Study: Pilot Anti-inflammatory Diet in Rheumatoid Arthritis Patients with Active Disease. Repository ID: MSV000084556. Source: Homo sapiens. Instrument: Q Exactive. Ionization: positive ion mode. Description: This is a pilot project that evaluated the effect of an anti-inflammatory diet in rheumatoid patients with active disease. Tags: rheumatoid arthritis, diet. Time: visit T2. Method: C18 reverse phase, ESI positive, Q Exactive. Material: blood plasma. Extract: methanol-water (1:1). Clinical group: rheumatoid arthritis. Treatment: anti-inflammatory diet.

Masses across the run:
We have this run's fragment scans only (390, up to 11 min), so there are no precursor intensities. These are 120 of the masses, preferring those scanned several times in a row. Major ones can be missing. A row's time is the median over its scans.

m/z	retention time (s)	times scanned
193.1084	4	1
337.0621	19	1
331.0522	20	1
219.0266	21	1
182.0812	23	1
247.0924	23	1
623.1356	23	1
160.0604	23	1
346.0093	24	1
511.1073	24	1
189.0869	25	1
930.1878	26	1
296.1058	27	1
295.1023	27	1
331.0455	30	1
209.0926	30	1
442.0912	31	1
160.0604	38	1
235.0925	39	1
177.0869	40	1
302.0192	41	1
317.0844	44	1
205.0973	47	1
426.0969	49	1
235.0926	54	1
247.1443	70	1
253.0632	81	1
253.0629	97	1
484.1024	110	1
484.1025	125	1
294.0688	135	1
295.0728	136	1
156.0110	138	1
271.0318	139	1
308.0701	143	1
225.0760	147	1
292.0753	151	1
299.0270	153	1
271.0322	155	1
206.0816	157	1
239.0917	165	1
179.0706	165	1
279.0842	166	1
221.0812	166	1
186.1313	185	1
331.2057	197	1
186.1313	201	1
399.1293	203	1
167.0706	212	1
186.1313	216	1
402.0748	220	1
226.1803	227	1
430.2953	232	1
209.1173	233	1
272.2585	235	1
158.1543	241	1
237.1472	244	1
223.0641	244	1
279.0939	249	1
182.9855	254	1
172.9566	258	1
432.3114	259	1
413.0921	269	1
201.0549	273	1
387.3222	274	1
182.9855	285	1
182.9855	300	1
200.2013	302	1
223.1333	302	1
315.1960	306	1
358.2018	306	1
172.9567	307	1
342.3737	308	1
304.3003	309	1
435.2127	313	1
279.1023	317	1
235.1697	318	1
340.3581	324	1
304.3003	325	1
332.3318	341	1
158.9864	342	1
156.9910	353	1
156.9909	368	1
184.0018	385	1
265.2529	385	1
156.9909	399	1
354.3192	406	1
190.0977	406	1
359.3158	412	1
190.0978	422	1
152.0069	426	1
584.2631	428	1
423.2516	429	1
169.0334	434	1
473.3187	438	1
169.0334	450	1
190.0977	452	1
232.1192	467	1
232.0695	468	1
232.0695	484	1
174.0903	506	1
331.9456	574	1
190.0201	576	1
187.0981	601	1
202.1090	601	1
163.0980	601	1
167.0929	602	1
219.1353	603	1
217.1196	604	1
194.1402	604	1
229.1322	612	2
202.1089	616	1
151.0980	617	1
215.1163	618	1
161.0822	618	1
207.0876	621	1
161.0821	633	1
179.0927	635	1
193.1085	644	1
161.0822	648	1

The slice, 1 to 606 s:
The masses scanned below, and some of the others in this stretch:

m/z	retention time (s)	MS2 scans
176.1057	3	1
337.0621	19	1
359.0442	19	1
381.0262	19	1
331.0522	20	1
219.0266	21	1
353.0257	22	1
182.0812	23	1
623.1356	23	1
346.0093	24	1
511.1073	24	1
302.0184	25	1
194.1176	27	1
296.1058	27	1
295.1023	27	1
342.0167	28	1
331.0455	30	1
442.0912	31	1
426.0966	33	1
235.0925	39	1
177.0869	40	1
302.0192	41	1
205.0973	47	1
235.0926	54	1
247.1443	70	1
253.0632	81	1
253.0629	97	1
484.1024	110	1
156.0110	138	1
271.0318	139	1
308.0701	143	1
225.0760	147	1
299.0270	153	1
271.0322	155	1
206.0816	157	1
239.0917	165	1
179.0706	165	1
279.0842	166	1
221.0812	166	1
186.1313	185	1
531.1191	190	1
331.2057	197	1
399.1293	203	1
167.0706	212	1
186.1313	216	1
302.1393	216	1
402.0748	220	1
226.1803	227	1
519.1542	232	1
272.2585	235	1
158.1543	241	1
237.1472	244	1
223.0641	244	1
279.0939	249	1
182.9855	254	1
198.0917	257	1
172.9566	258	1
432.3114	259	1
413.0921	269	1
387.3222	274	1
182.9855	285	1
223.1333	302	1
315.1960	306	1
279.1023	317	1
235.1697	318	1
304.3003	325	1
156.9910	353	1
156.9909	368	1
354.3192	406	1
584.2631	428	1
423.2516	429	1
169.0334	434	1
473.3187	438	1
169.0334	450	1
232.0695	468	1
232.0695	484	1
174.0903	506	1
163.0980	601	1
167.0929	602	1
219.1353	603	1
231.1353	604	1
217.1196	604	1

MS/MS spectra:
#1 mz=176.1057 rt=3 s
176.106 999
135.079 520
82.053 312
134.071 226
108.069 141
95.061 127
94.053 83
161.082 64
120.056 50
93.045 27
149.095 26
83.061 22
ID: Small ions: 134.071 C7H8N3+, 120.056 C6H6N3+. No formula scored well. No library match.

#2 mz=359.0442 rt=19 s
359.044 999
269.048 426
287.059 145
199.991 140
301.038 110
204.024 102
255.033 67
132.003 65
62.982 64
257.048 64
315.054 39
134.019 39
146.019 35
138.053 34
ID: Ranked ion formulas (unconfirmed): C15H11N4O5S+, score 0.20. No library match.

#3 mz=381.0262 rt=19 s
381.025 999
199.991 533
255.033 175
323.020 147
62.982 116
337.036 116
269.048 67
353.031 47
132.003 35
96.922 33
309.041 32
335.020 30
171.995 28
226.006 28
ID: Ion formula probably C14H10ClF4N2O4+. Confidence 0.64.
Assigned peaks: m/z 226.006 C10H6ClFNO2+ (C4H4F3NO2 lost); m/z 255.033 C11H9ClFN2O2+ (C3HF3O2 lost); m/z 309.041 C12H10ClF4N2O+ (C2O3 lost); m/z 323.020 C12H8ClF4N2O2+ (C2H2O2 lost); m/z 335.020 C13H8ClF4N2O2+ (CH2O2 lost); m/z 337.036 C13H10ClF4N2O2+ (CO2 lost); m/z 353.031 C13H10ClF4N2O3+ (CO lost); m/z 381.025 precursor
Candidates for C14H9ClF4N2O4 [M+H]+, with the chance of each: flufenpyr, Cc1c(C(F)(F)F)cnn(-c2cc(OCC(=O)O)c(Cl)cc2F)c1=O, p=23%; something else, p=77%

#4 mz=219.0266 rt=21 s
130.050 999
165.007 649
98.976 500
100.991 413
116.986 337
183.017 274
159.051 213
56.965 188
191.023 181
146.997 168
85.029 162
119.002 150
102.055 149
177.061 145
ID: Likely calcium adduct ion: CaC3H12N2O5Na+. Confidence 0.52.

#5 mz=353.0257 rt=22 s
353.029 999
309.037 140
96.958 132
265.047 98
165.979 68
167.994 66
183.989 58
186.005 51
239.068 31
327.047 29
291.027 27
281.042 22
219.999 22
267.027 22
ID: Likely calcium adduct ion: CaC10H14N2O8Na+. Confidence 0.81.

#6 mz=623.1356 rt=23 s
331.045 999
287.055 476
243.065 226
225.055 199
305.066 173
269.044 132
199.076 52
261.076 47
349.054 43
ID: Ranked ion formulas (unconfirmed): C26H27N2O16+, score 0.30; C38H23O9+, score 0.10; C29H28NaO14+, score 0.08. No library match.

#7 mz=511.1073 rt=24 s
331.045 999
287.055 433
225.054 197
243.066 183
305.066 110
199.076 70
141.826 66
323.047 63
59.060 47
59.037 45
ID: Losses from the precursor: C6H12O6 to 331.045. Ranked ion formulas (unconfirmed): C22H23O14+, score 0.65; C16H24N4O13P+, score 0.11. Top candidate: [M+H]+ of C22H22O14. Under C22H23O14+: fragment formulas: 331.045 C16H11O8+, 305.066 C15H13O7+, 287.055 C15H11O6+, 243.066 C14H11O4+, 225.054 C14H9O3+, 199.076 C13H11O2+. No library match.

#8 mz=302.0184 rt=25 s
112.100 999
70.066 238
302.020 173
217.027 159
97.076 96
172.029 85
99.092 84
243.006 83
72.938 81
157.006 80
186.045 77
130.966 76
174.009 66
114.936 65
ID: Small ions: 99.092 C5H11N2+, 97.076 C5H9N2+, 70.066 C4H8N+. Often a marker: 70.066 (proline immonium); isomers are possible. No formula scored well. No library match.

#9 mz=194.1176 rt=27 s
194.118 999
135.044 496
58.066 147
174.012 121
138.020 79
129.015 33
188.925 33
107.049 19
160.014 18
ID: Likely formula C11H16NO2 ([M]+, ion C11H16NO2+). Confidence 0.78.
Assigned peaks: m/z 58.066 C3H8N+ (C8H8O2 lost); m/z 135.044 C8H7O2+ (C3H9N lost); m/z 194.118 precursor
Candidates for C11H16NO2 [M]+, with the chance of each: (4-carboxyphenyl)methyl-trimethylazanium, C[N+](C)(C)Cc1ccc(C(=O)O)cc1, p=48%; (3-carboxyphenyl)methyl-trimethylazanium, C[N+](C)(C)Cc1cccc(C(=O)O)c1, p=3%; something else, p=49%

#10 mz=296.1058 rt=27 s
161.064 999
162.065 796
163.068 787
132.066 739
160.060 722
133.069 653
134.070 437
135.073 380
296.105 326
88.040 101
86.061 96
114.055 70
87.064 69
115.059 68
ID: Small ions: 132.066 C5H10NO3+, 114.055 C5H8NO2+, 88.040 C3H6NO2+, 86.061 C4H8NO+. No formula scored well. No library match.

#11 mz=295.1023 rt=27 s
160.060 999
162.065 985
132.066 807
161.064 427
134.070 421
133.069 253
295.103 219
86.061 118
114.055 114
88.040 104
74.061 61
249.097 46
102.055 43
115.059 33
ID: Small ions: 132.066 C5H10NO3+, 114.055 C5H8NO2+, 88.040 C3H6NO2+, 86.061 C4H8NO+, 74.061 C3H8NO+. No formula scored well. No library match.

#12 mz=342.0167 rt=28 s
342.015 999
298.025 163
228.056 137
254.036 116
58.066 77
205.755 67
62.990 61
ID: Ion formula probably C13H9N3NaO5S+. Another ion of the same compound would help confirm this. Confidence 0.57.
Assigned peaks: m/z 62.990 CH3OS+; m/z 254.036 C11H9N3NaOS+ (C2O4 lost); m/z 298.025 C12H9N3NaO3S+ (CO2 lost); m/z 342.015 precursor

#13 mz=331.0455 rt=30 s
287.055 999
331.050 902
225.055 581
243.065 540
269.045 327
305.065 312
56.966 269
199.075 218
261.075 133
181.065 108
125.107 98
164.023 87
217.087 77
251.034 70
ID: Likely calcium adduct ion: CaC10H15N2O8+. A better scan would help confirm this. Confidence 0.68.

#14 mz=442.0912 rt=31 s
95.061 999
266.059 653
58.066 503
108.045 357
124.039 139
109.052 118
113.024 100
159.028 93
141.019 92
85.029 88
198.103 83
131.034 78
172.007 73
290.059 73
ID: Losses from the precursor: C6H8O6 to 266.059. Ranked ion formulas (unconfirmed): C17H20N3O9S+, score 0.78. Top candidate: [M+H]+ of C17H19N3O9S. Under C17H20N3O9S+: assigned product ions: 290.059 C13H12N3O3S+, 266.059 C11H12N3O3S+, 198.103 C12H12N3+, 172.007 C6H6NO3S+, 159.028 C6H7O5+, 141.019 C6H5O4+, 131.034 C5H7O4+, 124.039 C6H6NO2+, 113.024 C5H5O3+, 108.045 C6H6NO+, 95.061 C5H7N2+, 85.029 C4H5O2+, 58.066 C3H8N+. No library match.

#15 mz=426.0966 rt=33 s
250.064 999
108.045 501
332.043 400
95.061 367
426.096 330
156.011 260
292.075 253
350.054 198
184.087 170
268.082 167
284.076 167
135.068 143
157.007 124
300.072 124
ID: [M+H]+ of C17H19N3O8S, probably O=C(O)C1OC(Nc2ccc(S(=O)(=O)Nc3ccccn3)cc2)C(O)C(O)C1O. Confidence 0.77.
Assigned peaks: m/z 95.061 C5H7N2+ (piece *Nc1ccccn1); m/z 108.045 C6H6NO+; m/z 135.068 C8H9NO+•; m/z 156.011 C6H6NO2S+; m/z 157.007 C5H5N2O2S+ (piece *S(=O)(=O)Nc1ccccn1); m/z 184.087 C11H10N3+; m/z 250.064 C11H12N3O2S+ (piece *Nc1ccc(S(=O)(=O)Nc2ccccn2)cc1); m/z 268.082 C12H14NO6+ (piece *c1ccc(NC2OC(C(=O)O)C(O)C(O)C2O)cc1); m/z 284.076 C12H14NO7+ (C5H6N2OS lost); m/z 292.075 C13H14N3O3S+ (C4H6O5 lost); m/z 300.072 C12H14NO8+ (C5H6N2S lost); m/z 332.043 C12H14NO8S+ (piece *S(=O)(=O)c1ccc(NC2OC(C(=O)O)C(O)C(O)C2O)cc1); m/z 426.096 precursor
Candidates for C17H19N3O8S [M+H]+, with the chance of each: O=C(O)C1OC(Nc2ccc(S(=O)(=O)Nc3ccccn3)cc2)C(O)C(O)C1O, p=77%; something else, p=23%

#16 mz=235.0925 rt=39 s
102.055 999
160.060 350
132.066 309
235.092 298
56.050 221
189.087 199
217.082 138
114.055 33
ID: [M+H]+ of C8H14N2O6, probably Ethylenediaminetriacetic acid, O=C(O)CNCCN(CC(=O)O)CC(=O)O. Confidence 0.71. Class: Carboxylic acids and derivatives.
Assigned peaks: m/z 56.050 C3H6N+ (C5H9NO6 lost); m/z 102.055 C4H8NO2+ (piece *CCNCC(=O)O); m/z 132.066 C5H10NO3+ (C3H5NO3 lost); m/z 160.060 C6H10NO4+ (piece *CCN(CC(=O)O)CC(=O)O); m/z 189.087 C7H13N2O4+ (CH2O2 lost); m/z 217.082 C8H13N2O5+ (H2O lost); m/z 235.092 precursor
Candidates for C8H14N2O6 [M+H]+, with the chance of each: Ethylenediaminetriacetic acid, O=C(O)CNCCN(CC(=O)O)CC(=O)O, p=71%; something else, p=29%

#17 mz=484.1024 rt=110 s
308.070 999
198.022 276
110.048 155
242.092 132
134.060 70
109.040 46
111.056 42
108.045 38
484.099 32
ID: Likely formula C19H21N3O10S ([M+H]+, ion C19H22N3O10S+). Confidence 0.98. Class: Organooxygen compounds.
Assigned peaks: m/z 109.040 C5H5N2O+; m/z 110.048 C5H6N2O+•; m/z 111.056 C5H7N2O+; m/z 134.060 C8H8NO+; m/z 198.022 C8H8NO3S+; m/z 242.092 C13H12N3O2+; m/z 308.070 C13H14N3O4S+ (C6H8O6 lost); m/z 484.099 precursor

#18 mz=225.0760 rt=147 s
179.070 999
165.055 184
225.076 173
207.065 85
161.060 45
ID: Likely formula C11H12O5 ([M+H]+, ion C11H13O5+). Confidence 0.90.
Assigned peaks: m/z 161.060 C10H9O2+ (CH2O2 + H2O lost); m/z 165.055 C9H9O3+ (C2H4O2 lost); m/z 179.070 C10H11O3+ (CH2O2 lost); m/z 207.065 C11H11O4+ (H2O lost); m/z 225.076 precursor

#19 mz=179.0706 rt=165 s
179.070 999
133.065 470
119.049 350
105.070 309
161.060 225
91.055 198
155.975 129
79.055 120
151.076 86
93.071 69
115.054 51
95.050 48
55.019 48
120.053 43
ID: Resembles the [M+H]+ spectrum of 1-acetyl-2,4-dimethoxybenzene (COc1ccc(C(C)=O)c(OC)c1, m/z 181.0859); the precursor differs by -H2. Formula C10H10O3, [M+H]+. The formula is firmer than the structure.
Assigned peaks: m/z 55.019 C3H3O+ (C7H8O2 lost); m/z 79.055 C6H7+ (C4H4O3 lost); m/z 91.055 C7H7+ (C3H4O3 lost); m/z 93.071 C7H9+ (C3H2O3 lost); m/z 95.050 C6H7O+ (C4H4O2 lost); m/z 105.070 C8H9+ (C2H2O3 lost); m/z 115.054 C9H7+ (CH2O2 + H2O lost); m/z 119.049 C8H7O+ (C2H4O2 lost); m/z 133.065 C9H9O+ (CH2O2 lost); m/z 151.076 C9H11O2+ (CO lost); m/z 161.060 C10H9O2+ (H2O lost); m/z 179.070 precursor

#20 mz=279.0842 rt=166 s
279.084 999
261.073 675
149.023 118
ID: Ion formula C12H16NaO6+; adduct and structure open. Confidence 0.96.
Assigned peaks: m/z 149.023 C8H5O3+; m/z 261.073 C12H14NaO5+ (H2O lost); m/z 279.084 precursor

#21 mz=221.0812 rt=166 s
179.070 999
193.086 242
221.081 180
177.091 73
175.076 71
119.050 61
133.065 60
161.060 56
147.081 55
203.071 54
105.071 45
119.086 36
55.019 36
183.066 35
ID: Ion formula C12H13O4+; adduct and structure open. Confidence 1.00.
Assigned peaks: m/z 105.071 C8H9+ (C4H4O4 lost); m/z 119.050 C8H7O+ (C4H6O3 lost); m/z 133.065 C9H9O+ (C3H4O3 lost); m/z 147.081 C10H11O+ (C2H2O3 lost); m/z 161.060 C10H9O2+ (C2H4O2 lost); m/z 175.076 C11H11O2+ (CH2O2 lost); m/z 177.091 C11H13O2+ (CO2 lost); m/z 179.070 C10H11O3+ (C2H2O lost); m/z 193.086 C11H13O3+ (CO lost); m/z 203.071 C12H11O3+ (H2O lost); m/z 221.081 precursor

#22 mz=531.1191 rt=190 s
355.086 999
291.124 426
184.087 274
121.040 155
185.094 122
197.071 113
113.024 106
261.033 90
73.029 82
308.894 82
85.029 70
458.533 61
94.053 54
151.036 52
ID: Losses from the precursor: C6H8O6 to 355.086. Small ions: 113.024 C5H5O3+, 85.029 C4H5O2+. No formula scored well. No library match.

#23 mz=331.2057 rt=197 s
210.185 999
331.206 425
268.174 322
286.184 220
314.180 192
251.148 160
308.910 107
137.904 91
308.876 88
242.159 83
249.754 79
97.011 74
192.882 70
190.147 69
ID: Ion formula C16H31N2O3S+; adduct and structure open. Confidence 0.96. Class: Carboxylic acids and derivatives.
Assigned peaks: m/z 97.011 C5H5S+; m/z 210.185 C13H24NO+ (C3H7NO2S lost); m/z 268.174 C15H26NOS+ (CH5NO2 lost); m/z 286.184 C15H28NO2S+ (CH3NO lost); m/z 314.180 C16H28NO3S+ (NH3 lost); m/z 331.206 precursor

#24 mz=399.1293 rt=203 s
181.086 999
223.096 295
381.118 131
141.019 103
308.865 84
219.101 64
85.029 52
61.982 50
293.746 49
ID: Ion formula C18H23O10+; adduct and structure open. Confidence 0.98.
Assigned peaks: m/z 85.029 C4H5O2+; m/z 141.019 C6H5O4+; m/z 181.086 C10H13O3+; m/z 219.101 C13H15O3+ (C5H8O7 lost); m/z 223.096 C12H15O4+ (C6H8O6 lost); m/z 381.118 C18H21O9+ (H2O lost)

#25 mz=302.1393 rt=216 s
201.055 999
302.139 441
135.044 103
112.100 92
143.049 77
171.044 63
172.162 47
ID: Ion formula C17H20NO4+; adduct and structure open. Confidence 1.00. Class: Benzodioxoles.
Assigned peaks: m/z 135.044 C8H7O2+ (C9H13NO2 lost); m/z 143.049 C10H7O+ (C7H13NO3 lost); m/z 171.044 C11H7O2+ (C6H13NO2 lost); m/z 201.055 C12H9O3+ (C5H11NO lost); m/z 302.139 precursor

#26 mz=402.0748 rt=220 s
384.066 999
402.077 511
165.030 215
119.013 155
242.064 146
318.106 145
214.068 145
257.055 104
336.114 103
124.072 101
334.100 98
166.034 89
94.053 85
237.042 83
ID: Formula only (level 4): ion C16H10F2N7O4+; adduct uncertain.
Assigned peaks: m/z 165.030 C7H5N2O3+; m/z 257.055 C13H9N2O4+ (C3HF2N5 lost); m/z 384.066 C16H8F2N7O3+ (H2O lost); m/z 402.077 precursor

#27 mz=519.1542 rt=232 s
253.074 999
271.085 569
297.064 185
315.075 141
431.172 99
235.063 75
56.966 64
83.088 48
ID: Ranked ion formulas (unconfirmed): C22H31O12S+, score 0.08. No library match.

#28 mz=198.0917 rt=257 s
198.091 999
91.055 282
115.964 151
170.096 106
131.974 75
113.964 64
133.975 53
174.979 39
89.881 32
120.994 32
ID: Ion formula probably C13H12NO+.

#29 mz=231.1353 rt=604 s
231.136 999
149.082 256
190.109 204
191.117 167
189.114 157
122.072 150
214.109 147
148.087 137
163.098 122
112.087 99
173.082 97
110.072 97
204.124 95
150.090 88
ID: Ion formula C11H15N6+; adduct and structure open. Another ion of the same compound would help confirm this. Confidence 0.96.
Assigned peaks: m/z 110.072 C5H8N3+ (C6H7N3 lost); m/z 112.087 C5H10N3+ (C6H5N3 lost); m/z 122.072 C6H8N3+ (C5H7N3 lost); m/z 148.087 C8H10N3+ (C3H5N3 lost); m/z 149.082 C7H9N4+ (C4H6N2 lost); m/z 150.090 C7H10N4+•; m/z 163.098 C8H11N4+ (C3H4N2 lost); m/z 173.082 C9H9N4+ (C2H6N2 lost); m/z 189.114 C10H13N4+ (CH2N2 lost); m/z 190.109 C9H12N5+ (C2H3N lost); m/z 191.117 C9H13N5+•; m/z 204.124 C10H14N5+ (HCN lost); m/z 214.109 C11H12N5+ (NH3 lost); m/z 231.136 precursor

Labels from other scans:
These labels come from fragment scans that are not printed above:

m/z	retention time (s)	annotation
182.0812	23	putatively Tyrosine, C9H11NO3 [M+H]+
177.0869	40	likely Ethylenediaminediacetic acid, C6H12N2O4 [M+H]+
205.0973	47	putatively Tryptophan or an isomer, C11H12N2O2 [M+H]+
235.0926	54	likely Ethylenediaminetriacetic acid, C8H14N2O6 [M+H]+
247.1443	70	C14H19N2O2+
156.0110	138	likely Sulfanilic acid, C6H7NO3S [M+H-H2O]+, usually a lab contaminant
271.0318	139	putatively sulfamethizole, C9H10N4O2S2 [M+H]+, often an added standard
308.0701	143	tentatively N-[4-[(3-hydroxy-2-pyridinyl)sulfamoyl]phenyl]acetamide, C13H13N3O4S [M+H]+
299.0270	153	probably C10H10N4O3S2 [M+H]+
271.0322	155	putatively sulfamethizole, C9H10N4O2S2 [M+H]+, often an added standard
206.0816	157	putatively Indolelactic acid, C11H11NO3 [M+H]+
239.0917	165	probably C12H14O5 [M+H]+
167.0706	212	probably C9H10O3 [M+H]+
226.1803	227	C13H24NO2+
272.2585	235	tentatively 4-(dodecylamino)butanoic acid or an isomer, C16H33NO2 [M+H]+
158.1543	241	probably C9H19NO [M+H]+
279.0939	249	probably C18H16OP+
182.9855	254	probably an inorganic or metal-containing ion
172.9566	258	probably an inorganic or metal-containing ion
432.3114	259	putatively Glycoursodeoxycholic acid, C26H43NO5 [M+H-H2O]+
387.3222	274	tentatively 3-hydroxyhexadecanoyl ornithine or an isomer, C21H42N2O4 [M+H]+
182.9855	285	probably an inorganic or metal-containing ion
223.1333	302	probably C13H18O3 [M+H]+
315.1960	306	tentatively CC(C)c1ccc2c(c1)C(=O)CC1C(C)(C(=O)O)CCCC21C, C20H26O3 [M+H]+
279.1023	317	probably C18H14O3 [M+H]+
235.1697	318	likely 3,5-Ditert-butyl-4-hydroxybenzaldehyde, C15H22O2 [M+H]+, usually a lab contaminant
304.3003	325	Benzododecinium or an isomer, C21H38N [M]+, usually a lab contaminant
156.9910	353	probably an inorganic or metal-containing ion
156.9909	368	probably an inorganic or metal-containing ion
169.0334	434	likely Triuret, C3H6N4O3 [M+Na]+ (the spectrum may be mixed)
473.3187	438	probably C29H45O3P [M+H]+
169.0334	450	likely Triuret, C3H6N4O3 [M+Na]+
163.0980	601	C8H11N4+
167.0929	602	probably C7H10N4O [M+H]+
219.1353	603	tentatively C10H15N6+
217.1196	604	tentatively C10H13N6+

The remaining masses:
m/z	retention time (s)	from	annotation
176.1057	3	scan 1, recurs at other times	unassigned (perhaps background, or a peak's tail)
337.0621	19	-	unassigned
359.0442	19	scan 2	unassigned
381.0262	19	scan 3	tentatively C14H10ClF4N2O4+
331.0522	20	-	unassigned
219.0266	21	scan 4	probably a calcium adduct ion
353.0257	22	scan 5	probably a calcium adduct ion
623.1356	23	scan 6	unassigned
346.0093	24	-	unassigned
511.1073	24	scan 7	unassigned
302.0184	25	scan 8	unassigned
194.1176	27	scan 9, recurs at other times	probably C11H16NO2 [M]+ (perhaps background, or a peak's tail)
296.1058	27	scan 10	unassigned
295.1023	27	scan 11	unassigned
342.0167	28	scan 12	tentatively C13H9N3NaO5S+
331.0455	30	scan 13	probably a calcium adduct ion
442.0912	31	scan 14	unassigned
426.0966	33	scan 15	likely O=C(O)C1OC(Nc2ccc(S(=O)(=O)Nc3ccccn3)cc2)C(O)C(O)C1O, C17H19N3O8S [M+H]+
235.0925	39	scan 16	likely Ethylenediaminetriacetic acid, C8H14N2O6 [M+H]+
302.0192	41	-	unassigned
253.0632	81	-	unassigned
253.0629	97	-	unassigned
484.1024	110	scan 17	probably C19H21N3O10S [M+H]+
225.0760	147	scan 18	probably C11H12O5 [M+H]+
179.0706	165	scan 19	probably C10H10O3 [M+H]+
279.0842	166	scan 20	C12H16NaO6+
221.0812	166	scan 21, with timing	probably [M+H-H2O]+ of the molecule that gives 239.0917 (C12H14O5)
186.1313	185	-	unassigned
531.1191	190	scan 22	unassigned
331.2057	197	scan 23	C16H31N2O3S+
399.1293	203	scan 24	C18H23O10+
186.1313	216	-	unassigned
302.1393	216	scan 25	C17H20NO4+
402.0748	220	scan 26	C16H10F2N7O4+
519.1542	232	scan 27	unassigned
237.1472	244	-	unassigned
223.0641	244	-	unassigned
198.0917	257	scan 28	tentatively C13H12NO+
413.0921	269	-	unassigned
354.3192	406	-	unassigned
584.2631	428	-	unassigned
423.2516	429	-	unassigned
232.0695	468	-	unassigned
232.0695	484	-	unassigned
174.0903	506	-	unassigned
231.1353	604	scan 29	probably C11H15N6+

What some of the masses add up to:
- At 165 s, 2 masses probably come from one molecule, C12H14O5: 239.0917 [M+H]+ and 221.0812 [M+H-H2O]+.